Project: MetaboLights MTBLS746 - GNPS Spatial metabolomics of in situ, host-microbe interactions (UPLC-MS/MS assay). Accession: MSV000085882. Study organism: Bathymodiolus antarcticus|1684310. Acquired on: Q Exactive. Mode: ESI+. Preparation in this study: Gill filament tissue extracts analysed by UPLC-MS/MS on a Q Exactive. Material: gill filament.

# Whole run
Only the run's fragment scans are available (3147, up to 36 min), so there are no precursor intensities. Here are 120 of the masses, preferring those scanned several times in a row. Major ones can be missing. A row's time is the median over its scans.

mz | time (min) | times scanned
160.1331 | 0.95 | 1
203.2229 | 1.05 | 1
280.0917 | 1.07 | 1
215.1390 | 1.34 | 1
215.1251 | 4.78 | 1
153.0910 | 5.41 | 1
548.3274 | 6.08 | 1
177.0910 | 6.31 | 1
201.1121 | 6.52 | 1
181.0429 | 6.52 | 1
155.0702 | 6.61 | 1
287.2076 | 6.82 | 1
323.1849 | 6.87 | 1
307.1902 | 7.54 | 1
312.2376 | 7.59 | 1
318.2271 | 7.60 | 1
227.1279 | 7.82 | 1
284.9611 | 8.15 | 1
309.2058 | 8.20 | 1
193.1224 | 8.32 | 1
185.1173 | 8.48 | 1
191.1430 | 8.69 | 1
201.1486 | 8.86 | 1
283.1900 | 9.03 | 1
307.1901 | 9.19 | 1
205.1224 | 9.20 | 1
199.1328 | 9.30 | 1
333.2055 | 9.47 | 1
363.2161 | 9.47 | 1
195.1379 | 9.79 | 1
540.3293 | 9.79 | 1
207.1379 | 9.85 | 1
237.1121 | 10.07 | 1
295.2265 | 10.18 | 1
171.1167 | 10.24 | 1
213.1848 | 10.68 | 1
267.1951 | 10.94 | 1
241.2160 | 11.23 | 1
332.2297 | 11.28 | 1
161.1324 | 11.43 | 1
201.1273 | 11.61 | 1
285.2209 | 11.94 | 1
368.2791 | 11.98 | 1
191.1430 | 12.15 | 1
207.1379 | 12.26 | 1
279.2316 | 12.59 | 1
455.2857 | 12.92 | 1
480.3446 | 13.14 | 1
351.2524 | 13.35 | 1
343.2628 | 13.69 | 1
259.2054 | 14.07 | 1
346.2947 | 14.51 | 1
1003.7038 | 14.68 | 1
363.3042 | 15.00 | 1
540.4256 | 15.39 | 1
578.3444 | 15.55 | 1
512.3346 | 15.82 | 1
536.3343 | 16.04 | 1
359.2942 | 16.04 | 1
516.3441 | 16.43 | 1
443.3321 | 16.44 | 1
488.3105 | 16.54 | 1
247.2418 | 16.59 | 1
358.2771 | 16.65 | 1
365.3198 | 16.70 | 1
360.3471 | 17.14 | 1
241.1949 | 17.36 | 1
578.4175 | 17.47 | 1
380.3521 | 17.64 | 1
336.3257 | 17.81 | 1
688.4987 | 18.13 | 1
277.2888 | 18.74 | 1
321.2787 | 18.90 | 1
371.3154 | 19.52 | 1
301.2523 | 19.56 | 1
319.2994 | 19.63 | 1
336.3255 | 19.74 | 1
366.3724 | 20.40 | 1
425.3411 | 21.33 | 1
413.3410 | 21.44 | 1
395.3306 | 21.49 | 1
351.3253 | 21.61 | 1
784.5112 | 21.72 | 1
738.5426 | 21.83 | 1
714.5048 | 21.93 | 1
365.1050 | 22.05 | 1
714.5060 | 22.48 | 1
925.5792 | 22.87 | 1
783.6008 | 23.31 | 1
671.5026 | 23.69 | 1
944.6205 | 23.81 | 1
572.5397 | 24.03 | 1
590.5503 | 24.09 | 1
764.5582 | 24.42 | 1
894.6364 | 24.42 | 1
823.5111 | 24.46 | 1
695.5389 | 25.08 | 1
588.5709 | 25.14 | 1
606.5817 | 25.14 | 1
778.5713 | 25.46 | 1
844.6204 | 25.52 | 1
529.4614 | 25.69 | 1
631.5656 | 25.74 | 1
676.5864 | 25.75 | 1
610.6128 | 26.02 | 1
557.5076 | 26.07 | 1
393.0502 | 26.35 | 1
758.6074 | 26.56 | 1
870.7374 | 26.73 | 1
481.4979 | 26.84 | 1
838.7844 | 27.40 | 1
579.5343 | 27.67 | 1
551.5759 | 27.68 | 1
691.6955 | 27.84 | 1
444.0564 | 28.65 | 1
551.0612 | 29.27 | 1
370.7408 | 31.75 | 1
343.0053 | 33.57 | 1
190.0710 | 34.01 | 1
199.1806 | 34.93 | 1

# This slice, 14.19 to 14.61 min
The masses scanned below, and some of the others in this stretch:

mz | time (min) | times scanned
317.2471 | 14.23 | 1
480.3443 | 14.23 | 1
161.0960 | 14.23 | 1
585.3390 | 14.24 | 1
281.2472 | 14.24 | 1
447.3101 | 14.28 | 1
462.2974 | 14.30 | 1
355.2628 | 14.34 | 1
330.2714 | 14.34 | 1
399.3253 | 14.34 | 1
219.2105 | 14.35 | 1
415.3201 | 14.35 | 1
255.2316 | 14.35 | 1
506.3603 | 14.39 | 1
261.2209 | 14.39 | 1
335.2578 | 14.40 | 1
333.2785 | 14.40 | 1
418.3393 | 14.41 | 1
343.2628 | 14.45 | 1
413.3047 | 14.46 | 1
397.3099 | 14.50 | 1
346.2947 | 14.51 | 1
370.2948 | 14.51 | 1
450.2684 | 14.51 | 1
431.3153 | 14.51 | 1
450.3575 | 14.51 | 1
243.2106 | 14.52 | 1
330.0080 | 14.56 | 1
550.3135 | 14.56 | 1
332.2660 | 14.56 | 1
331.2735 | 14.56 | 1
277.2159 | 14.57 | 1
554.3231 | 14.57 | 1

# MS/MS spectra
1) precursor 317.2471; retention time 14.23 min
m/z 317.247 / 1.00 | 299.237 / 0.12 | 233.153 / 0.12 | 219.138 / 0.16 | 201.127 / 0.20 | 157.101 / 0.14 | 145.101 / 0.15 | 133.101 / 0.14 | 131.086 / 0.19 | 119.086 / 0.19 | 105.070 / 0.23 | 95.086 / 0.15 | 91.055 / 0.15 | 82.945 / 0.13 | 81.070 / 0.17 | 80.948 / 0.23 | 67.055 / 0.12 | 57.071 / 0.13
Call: Assigned product ions: 201.127 C14H17O+, 105.070 C8H9+. The ion is C21H33O2+. (p = 1.00)

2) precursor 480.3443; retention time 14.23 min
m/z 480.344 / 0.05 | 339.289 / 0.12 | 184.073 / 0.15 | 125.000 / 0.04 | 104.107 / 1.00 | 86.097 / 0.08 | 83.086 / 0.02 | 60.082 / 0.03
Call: Peaks explained: 184.073 C5H15NO4P+, 104.107 C5H14NO+, 86.097 C5H12N+. Ion C24H51NO6P+, likely [M+H]+ of C24H50NO6P; structure open. (p = 0.97) Class: Glycerophospholipids.

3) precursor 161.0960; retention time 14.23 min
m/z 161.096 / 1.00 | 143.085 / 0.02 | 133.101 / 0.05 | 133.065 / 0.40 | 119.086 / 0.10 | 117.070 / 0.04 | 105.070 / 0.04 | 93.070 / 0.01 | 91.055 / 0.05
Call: Fragments: 133.101 C10H13+, 133.065 C9H9O+, 119.086 C9H11+, 91.055 C7H7+. The ion is C11H13O+. (p = 1.00)

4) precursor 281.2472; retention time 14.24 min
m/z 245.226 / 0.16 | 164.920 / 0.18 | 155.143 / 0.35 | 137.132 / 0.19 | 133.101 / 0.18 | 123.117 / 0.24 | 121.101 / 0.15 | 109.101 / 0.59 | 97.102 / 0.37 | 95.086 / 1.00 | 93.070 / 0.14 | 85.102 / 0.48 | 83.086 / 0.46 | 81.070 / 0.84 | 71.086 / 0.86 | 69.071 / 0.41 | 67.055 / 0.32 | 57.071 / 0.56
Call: Fragment formulas: 95.086 C7H11+, 81.070 C6H9+, 71.086 C5H11+. The ion is C18H33O2+. (p = 1.00)

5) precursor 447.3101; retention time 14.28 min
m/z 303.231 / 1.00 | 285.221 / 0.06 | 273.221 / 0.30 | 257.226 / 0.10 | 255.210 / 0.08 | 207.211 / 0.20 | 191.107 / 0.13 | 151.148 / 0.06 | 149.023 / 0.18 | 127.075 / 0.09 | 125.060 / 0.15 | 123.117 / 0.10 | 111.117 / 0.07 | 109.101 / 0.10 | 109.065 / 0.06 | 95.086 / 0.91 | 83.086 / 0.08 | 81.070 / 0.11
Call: Assigned product ions: 207.211 C15H27+, 149.023 C8H5O3+, 95.086 C7H11+. The ion is C27H43O5+. (p = 0.96).
Possible structures for C27H42O5 [M+H]+ (probability):
  CC(C)CCCC(C)C1CCC2C(=CC(=O)OC3(C)CCC(O)CC3=O)C(=O)CCC21C: 18%
  none of these: 82%

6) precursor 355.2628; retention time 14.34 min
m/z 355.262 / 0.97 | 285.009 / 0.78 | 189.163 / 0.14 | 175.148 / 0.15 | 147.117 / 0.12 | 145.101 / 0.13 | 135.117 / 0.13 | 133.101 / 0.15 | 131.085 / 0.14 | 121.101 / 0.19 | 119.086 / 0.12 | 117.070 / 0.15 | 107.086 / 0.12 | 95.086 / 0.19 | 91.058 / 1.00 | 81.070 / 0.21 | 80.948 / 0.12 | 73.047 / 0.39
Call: Best ion formula, uncertain: C24H35O2+. The call may need more than this one scan. (p = 0.52)

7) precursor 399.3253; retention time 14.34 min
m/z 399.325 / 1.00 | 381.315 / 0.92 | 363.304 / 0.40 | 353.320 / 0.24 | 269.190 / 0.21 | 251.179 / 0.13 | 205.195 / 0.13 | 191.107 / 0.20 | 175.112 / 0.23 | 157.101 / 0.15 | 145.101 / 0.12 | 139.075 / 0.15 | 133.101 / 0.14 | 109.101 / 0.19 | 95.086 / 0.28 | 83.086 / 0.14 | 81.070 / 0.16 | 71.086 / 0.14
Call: Assigned product ions: 191.107 C12H15O2+, 175.112 C12H15O+, 109.101 C8H13+, 95.086 C7H11+. The ion is C27H43O2+. (p = 1.00). Class: Steroids and steroid derivatives.
Possible structures for C27H42O2 [M+H]+ (probability):
  CC(C)CCCC(C)C1CCC2C3=C(CCC21C)C1(C)CCC(O)CC1=CC3=O: 11%
  none of these: 89%

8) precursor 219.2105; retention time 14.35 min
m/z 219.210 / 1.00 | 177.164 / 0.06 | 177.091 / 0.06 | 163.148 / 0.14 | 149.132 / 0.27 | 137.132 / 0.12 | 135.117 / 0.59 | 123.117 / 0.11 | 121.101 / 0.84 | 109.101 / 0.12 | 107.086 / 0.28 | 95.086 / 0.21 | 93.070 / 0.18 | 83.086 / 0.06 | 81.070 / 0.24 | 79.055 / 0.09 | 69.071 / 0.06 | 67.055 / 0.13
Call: Assigned product ions: 149.132 C11H17+, 135.117 C10H15+, 107.086 C8H11+, 95.086 C7H11+, 93.070 C7H9+, 81.070 C6H9+. The ion is C16H27+. (p = 1.00)

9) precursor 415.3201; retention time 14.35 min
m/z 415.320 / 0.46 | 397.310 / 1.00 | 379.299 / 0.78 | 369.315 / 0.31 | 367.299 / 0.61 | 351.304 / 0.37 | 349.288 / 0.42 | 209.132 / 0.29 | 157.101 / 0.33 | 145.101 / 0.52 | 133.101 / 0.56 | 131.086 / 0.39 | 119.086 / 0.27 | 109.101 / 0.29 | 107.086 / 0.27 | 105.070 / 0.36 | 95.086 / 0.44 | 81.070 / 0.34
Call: Assigned product ions: 145.101 C11H13+, 133.101 C10H13+, 131.086 C10H11+, 105.070 C8H9+, 95.086 C7H11+, 81.070 C6H9+. The ion is C27H43O3+. May be an in-source fragment. (p = 0.98)

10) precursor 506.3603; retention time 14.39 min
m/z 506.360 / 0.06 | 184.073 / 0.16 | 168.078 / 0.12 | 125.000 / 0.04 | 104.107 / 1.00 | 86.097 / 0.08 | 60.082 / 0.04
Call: Peaks explained: 184.073 C5H15NO4P+, 168.078 C5H15NO3P+, 104.107 C5H14NO+, 86.097 C5H12N+. Likely the lipid LPC O-18:2 (C26H52NO6P, [M+H]+). (p = 0.77)

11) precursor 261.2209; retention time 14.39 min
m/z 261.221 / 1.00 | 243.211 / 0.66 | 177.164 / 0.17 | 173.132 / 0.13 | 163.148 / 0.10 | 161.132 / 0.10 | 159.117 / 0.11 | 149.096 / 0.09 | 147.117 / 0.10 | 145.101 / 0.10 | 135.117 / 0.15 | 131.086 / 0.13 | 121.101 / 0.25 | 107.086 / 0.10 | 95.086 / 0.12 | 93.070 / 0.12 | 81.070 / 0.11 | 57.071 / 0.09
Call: Peaks explained: 243.211 C18H27+, 177.164 C13H21+, 173.132 C13H17+, 135.117 C10H15+, 131.086 C10H11+, 93.070 C7H9+. The ion is C18H29O+. (p = 1.00)

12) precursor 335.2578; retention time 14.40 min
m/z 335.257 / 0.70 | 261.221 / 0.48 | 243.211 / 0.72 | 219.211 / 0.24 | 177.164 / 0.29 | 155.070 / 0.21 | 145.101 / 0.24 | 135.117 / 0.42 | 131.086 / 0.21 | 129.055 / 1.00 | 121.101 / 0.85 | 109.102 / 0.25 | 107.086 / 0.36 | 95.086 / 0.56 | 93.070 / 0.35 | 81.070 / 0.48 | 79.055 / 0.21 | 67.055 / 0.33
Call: Fragments: 261.221 C18H29O+, 243.211 C18H27+, 129.055 C6H9O3+, 95.086 C7H11+. Best ion formula, uncertain: C21H35O3+. (p = 0.50)

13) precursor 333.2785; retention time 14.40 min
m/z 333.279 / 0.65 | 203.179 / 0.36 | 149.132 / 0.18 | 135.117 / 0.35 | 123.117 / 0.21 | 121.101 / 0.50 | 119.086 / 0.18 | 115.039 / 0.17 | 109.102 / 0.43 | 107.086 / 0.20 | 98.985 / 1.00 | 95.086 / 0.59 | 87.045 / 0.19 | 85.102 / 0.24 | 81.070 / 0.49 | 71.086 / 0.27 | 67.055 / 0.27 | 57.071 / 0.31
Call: Assigned ions: 109.102 C8H13+, 95.086 C7H11+, 81.070 C6H9+. The ion is C22H37O2+. (p = 0.97)

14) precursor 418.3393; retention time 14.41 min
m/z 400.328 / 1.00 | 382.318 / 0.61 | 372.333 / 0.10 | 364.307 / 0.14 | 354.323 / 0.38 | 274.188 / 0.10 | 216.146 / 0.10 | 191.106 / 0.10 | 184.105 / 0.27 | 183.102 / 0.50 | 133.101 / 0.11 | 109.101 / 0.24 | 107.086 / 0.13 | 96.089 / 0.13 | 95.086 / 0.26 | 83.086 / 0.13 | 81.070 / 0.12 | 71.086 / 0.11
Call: Small ions: 109.101 C8H13+, 107.086 C8H11+, 95.086 C7H11+, 83.086 C6H11+, 81.070 C6H9+. Formula: undetermined. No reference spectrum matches.

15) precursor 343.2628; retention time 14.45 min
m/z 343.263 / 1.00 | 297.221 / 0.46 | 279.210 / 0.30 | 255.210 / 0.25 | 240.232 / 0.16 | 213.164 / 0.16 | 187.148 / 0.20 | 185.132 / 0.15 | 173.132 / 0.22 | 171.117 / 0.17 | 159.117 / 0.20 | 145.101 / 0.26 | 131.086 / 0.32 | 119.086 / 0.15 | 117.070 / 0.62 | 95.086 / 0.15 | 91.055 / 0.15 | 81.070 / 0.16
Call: Fragments: 187.148 C14H19+, 173.132 C13H17+, 159.117 C12H15+, 145.101 C11H13+, 131.086 C10H11+, 117.070 C9H9+. The ion is C23H35O2+. (p = 1.00)

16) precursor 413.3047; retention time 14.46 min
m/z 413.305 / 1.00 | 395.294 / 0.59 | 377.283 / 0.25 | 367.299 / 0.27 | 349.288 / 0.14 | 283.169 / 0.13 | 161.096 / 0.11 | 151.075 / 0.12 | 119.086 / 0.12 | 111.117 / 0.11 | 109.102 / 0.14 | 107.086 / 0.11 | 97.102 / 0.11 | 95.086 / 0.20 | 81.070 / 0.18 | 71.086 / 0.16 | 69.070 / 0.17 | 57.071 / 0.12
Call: Fragment formulas: 95.086 C7H11+, 81.070 C6H9+. The ion is C27H41O3+. (p = 0.99)

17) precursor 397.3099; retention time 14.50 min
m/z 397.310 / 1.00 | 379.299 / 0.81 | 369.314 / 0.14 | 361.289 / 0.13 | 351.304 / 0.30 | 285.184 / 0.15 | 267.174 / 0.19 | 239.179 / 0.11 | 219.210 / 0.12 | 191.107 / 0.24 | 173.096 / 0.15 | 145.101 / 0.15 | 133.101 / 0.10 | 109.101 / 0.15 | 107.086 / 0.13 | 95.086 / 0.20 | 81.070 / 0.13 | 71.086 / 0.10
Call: Peaks explained: 191.107 C12H15O2+, 95.086 C7H11+. The ion is C27H41O2+. (p = 1.00) Class: Steroids and steroid derivatives.

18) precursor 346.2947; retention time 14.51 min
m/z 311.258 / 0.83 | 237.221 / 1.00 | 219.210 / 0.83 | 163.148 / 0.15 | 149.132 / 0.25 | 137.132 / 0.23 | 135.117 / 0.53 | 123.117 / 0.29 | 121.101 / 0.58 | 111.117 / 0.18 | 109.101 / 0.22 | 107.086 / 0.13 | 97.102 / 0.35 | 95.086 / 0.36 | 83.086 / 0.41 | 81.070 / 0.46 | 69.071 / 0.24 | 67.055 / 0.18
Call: Peaks explained: 237.221 C16H29O+, 219.210 C16H27+, 135.117 C10H15+, 95.086 C7H11+, 83.086 C6H11+, 81.070 C6H9+. Ion C19H40NO4+, likely [M+NH4]+ of C19H36O4; structure open. (p = 0.98) Class: Glycerolipids.

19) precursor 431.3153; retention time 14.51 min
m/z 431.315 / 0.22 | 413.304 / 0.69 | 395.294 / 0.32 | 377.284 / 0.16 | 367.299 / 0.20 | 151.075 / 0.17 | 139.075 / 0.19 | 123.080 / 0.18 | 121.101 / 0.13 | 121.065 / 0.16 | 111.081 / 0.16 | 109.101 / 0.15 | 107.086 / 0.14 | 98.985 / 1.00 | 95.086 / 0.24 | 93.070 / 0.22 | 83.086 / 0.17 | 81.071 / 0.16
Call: Fragments: 151.075 C9H11O2+, 139.075 C8H11O2+, 123.080 C8H11O+, 95.086 C7H11+, 93.070 C7H9+, 83.086 C6H11+. The ion is C27H43O4+. (p = 0.98)

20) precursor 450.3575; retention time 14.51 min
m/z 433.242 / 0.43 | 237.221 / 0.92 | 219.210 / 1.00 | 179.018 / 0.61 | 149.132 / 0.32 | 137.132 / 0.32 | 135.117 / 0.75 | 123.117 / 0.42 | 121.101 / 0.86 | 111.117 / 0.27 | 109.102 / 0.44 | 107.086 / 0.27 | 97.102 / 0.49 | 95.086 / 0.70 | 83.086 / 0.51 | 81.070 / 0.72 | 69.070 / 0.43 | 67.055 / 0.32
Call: Peaks explained: 237.221 C16H29O+, 219.210 C16H27+. Best ion formula, uncertain: C27H48NO4+. (p = 0.89)

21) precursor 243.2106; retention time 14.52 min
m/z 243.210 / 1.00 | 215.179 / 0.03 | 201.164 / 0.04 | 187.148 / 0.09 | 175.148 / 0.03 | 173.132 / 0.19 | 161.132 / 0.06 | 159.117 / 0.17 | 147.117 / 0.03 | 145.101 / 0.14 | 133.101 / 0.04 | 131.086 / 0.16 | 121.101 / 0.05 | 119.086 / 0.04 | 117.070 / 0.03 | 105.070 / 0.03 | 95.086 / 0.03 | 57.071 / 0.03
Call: Assigned ions: 173.132 C13H17+, 159.117 C12H15+, 131.086 C10H11+. The ion is C18H27+. (p = 1.00)

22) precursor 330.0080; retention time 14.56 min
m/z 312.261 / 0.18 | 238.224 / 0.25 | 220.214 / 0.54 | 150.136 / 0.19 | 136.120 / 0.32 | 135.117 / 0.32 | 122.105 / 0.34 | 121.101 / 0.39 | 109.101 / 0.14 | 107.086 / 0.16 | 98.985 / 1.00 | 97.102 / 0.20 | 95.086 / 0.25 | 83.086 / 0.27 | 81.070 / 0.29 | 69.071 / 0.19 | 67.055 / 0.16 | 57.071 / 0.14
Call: Small ions: 97.102 C7H13+, 95.086 C7H11+, 83.086 C6H11+, 81.070 C6H9+, 69.071 C5H9+. Formula: undetermined. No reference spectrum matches.

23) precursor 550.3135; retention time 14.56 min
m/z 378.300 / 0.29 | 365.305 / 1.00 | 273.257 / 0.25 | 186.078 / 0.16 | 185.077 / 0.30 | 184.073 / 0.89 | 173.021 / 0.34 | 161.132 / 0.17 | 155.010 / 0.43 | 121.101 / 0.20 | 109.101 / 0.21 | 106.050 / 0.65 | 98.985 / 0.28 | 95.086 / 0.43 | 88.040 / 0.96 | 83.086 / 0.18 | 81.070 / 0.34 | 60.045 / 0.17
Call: Fragment formulas: 184.073 C5H15NO4P+, 106.050 C3H8NO3+, 88.040 C3H6NO2+. The ion is C26H49NO9P+. (p = 0.97) Class: Glycerophospholipids.

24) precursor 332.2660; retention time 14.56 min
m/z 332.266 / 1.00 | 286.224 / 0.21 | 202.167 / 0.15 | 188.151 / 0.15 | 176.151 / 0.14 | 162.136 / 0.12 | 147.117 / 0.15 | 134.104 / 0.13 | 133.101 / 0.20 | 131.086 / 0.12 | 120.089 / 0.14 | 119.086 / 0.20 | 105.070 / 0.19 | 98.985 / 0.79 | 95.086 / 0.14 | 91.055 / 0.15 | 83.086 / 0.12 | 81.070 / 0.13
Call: Neutral losses: C2H6O to 286.224. Small ions: 119.086 C9H11+, 105.070 C8H9+, 95.086 C7H11+, 91.055 C7H7+, 81.070 C6H9+. Formula: undetermined. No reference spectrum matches.

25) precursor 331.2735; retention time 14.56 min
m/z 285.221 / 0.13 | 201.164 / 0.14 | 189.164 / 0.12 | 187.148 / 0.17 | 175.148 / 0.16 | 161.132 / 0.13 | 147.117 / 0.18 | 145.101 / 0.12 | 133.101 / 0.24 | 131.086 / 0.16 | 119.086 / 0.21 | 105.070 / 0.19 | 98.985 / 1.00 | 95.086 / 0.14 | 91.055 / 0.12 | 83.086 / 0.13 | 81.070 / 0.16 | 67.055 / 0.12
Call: Small ions: 147.117 C11H15+, 133.101 C10H13+, 119.086 C9H11+, 105.070 C8H9+, 81.070 C6H9+. Formula: undetermined. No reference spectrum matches.

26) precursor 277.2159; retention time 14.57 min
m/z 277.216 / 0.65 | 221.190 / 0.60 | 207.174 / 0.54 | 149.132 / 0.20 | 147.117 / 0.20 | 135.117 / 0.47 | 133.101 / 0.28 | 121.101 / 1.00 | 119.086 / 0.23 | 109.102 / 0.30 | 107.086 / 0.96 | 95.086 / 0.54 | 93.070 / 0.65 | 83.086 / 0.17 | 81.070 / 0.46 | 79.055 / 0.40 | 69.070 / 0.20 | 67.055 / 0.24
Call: Peaks explained: 221.190 C15H25O+, 207.174 C14H23O+, 107.086 C8H11+, 93.070 C7H9+. The ion is C18H29O2+. (p = 1.00)

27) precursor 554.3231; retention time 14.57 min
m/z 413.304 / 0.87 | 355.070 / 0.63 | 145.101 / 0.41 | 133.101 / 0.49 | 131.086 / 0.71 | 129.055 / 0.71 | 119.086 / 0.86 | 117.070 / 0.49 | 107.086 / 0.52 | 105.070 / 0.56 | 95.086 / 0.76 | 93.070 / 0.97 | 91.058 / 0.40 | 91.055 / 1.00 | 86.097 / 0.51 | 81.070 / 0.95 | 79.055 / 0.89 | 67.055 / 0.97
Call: Fragments: 119.086 C9H11+, 93.070 C7H9+, 91.055 C7H7+, 81.070 C6H9+, 79.055 C6H7+, 67.055 C5H7+. The ion is C29H49NO7P+. (p = 0.98) Class: Glycerophospholipids.

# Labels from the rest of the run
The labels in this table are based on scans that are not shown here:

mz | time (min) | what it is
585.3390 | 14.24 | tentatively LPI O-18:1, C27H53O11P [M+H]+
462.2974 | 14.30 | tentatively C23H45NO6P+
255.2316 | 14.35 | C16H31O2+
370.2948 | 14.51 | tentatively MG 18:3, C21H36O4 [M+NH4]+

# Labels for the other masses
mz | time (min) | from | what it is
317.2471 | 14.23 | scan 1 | C21H33O2+
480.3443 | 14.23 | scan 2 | probably C24H50NO6P [M+H]+
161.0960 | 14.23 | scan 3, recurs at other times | C11H13O+ (perhaps background, or a peak's tail)
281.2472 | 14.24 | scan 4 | C18H33O2+
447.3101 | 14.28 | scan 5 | C27H43O5+
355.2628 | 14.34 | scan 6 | tentatively C24H35O2+
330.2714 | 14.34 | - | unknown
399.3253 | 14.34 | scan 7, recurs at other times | C27H43O2+ (perhaps background, or a peak's tail)
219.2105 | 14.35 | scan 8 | C16H27+
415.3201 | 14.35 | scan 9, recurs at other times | C27H43O3+ (perhaps background, or a peak's tail)
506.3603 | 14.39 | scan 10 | likely LPC O-18:2, C26H52NO6P [M+H]+
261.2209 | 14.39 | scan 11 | C18H29O+
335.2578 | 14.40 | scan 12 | tentatively C21H35O3+
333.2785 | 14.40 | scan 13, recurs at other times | C22H37O2+ (perhaps background, or a peak's tail)
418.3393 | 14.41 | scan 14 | unknown
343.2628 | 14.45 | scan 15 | C23H35O2+
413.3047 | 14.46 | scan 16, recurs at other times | C27H41O3+ (perhaps background, or a peak's tail)
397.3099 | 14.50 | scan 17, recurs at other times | C27H41O2+ (perhaps background, or a peak's tail)
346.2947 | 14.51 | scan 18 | probably C19H36O4 [M+NH4]+
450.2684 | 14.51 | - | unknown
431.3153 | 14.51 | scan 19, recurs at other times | C27H43O4+ (perhaps background, or a peak's tail)
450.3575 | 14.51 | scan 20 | tentatively C27H48NO4+
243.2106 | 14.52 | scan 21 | C18H27+
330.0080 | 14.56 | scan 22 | unknown
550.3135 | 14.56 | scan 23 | C26H49NO9P+
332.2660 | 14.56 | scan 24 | unknown
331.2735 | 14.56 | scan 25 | unknown
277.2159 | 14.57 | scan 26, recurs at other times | C18H29O2+ (perhaps background, or a peak's tail)
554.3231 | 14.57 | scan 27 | C29H49NO7P+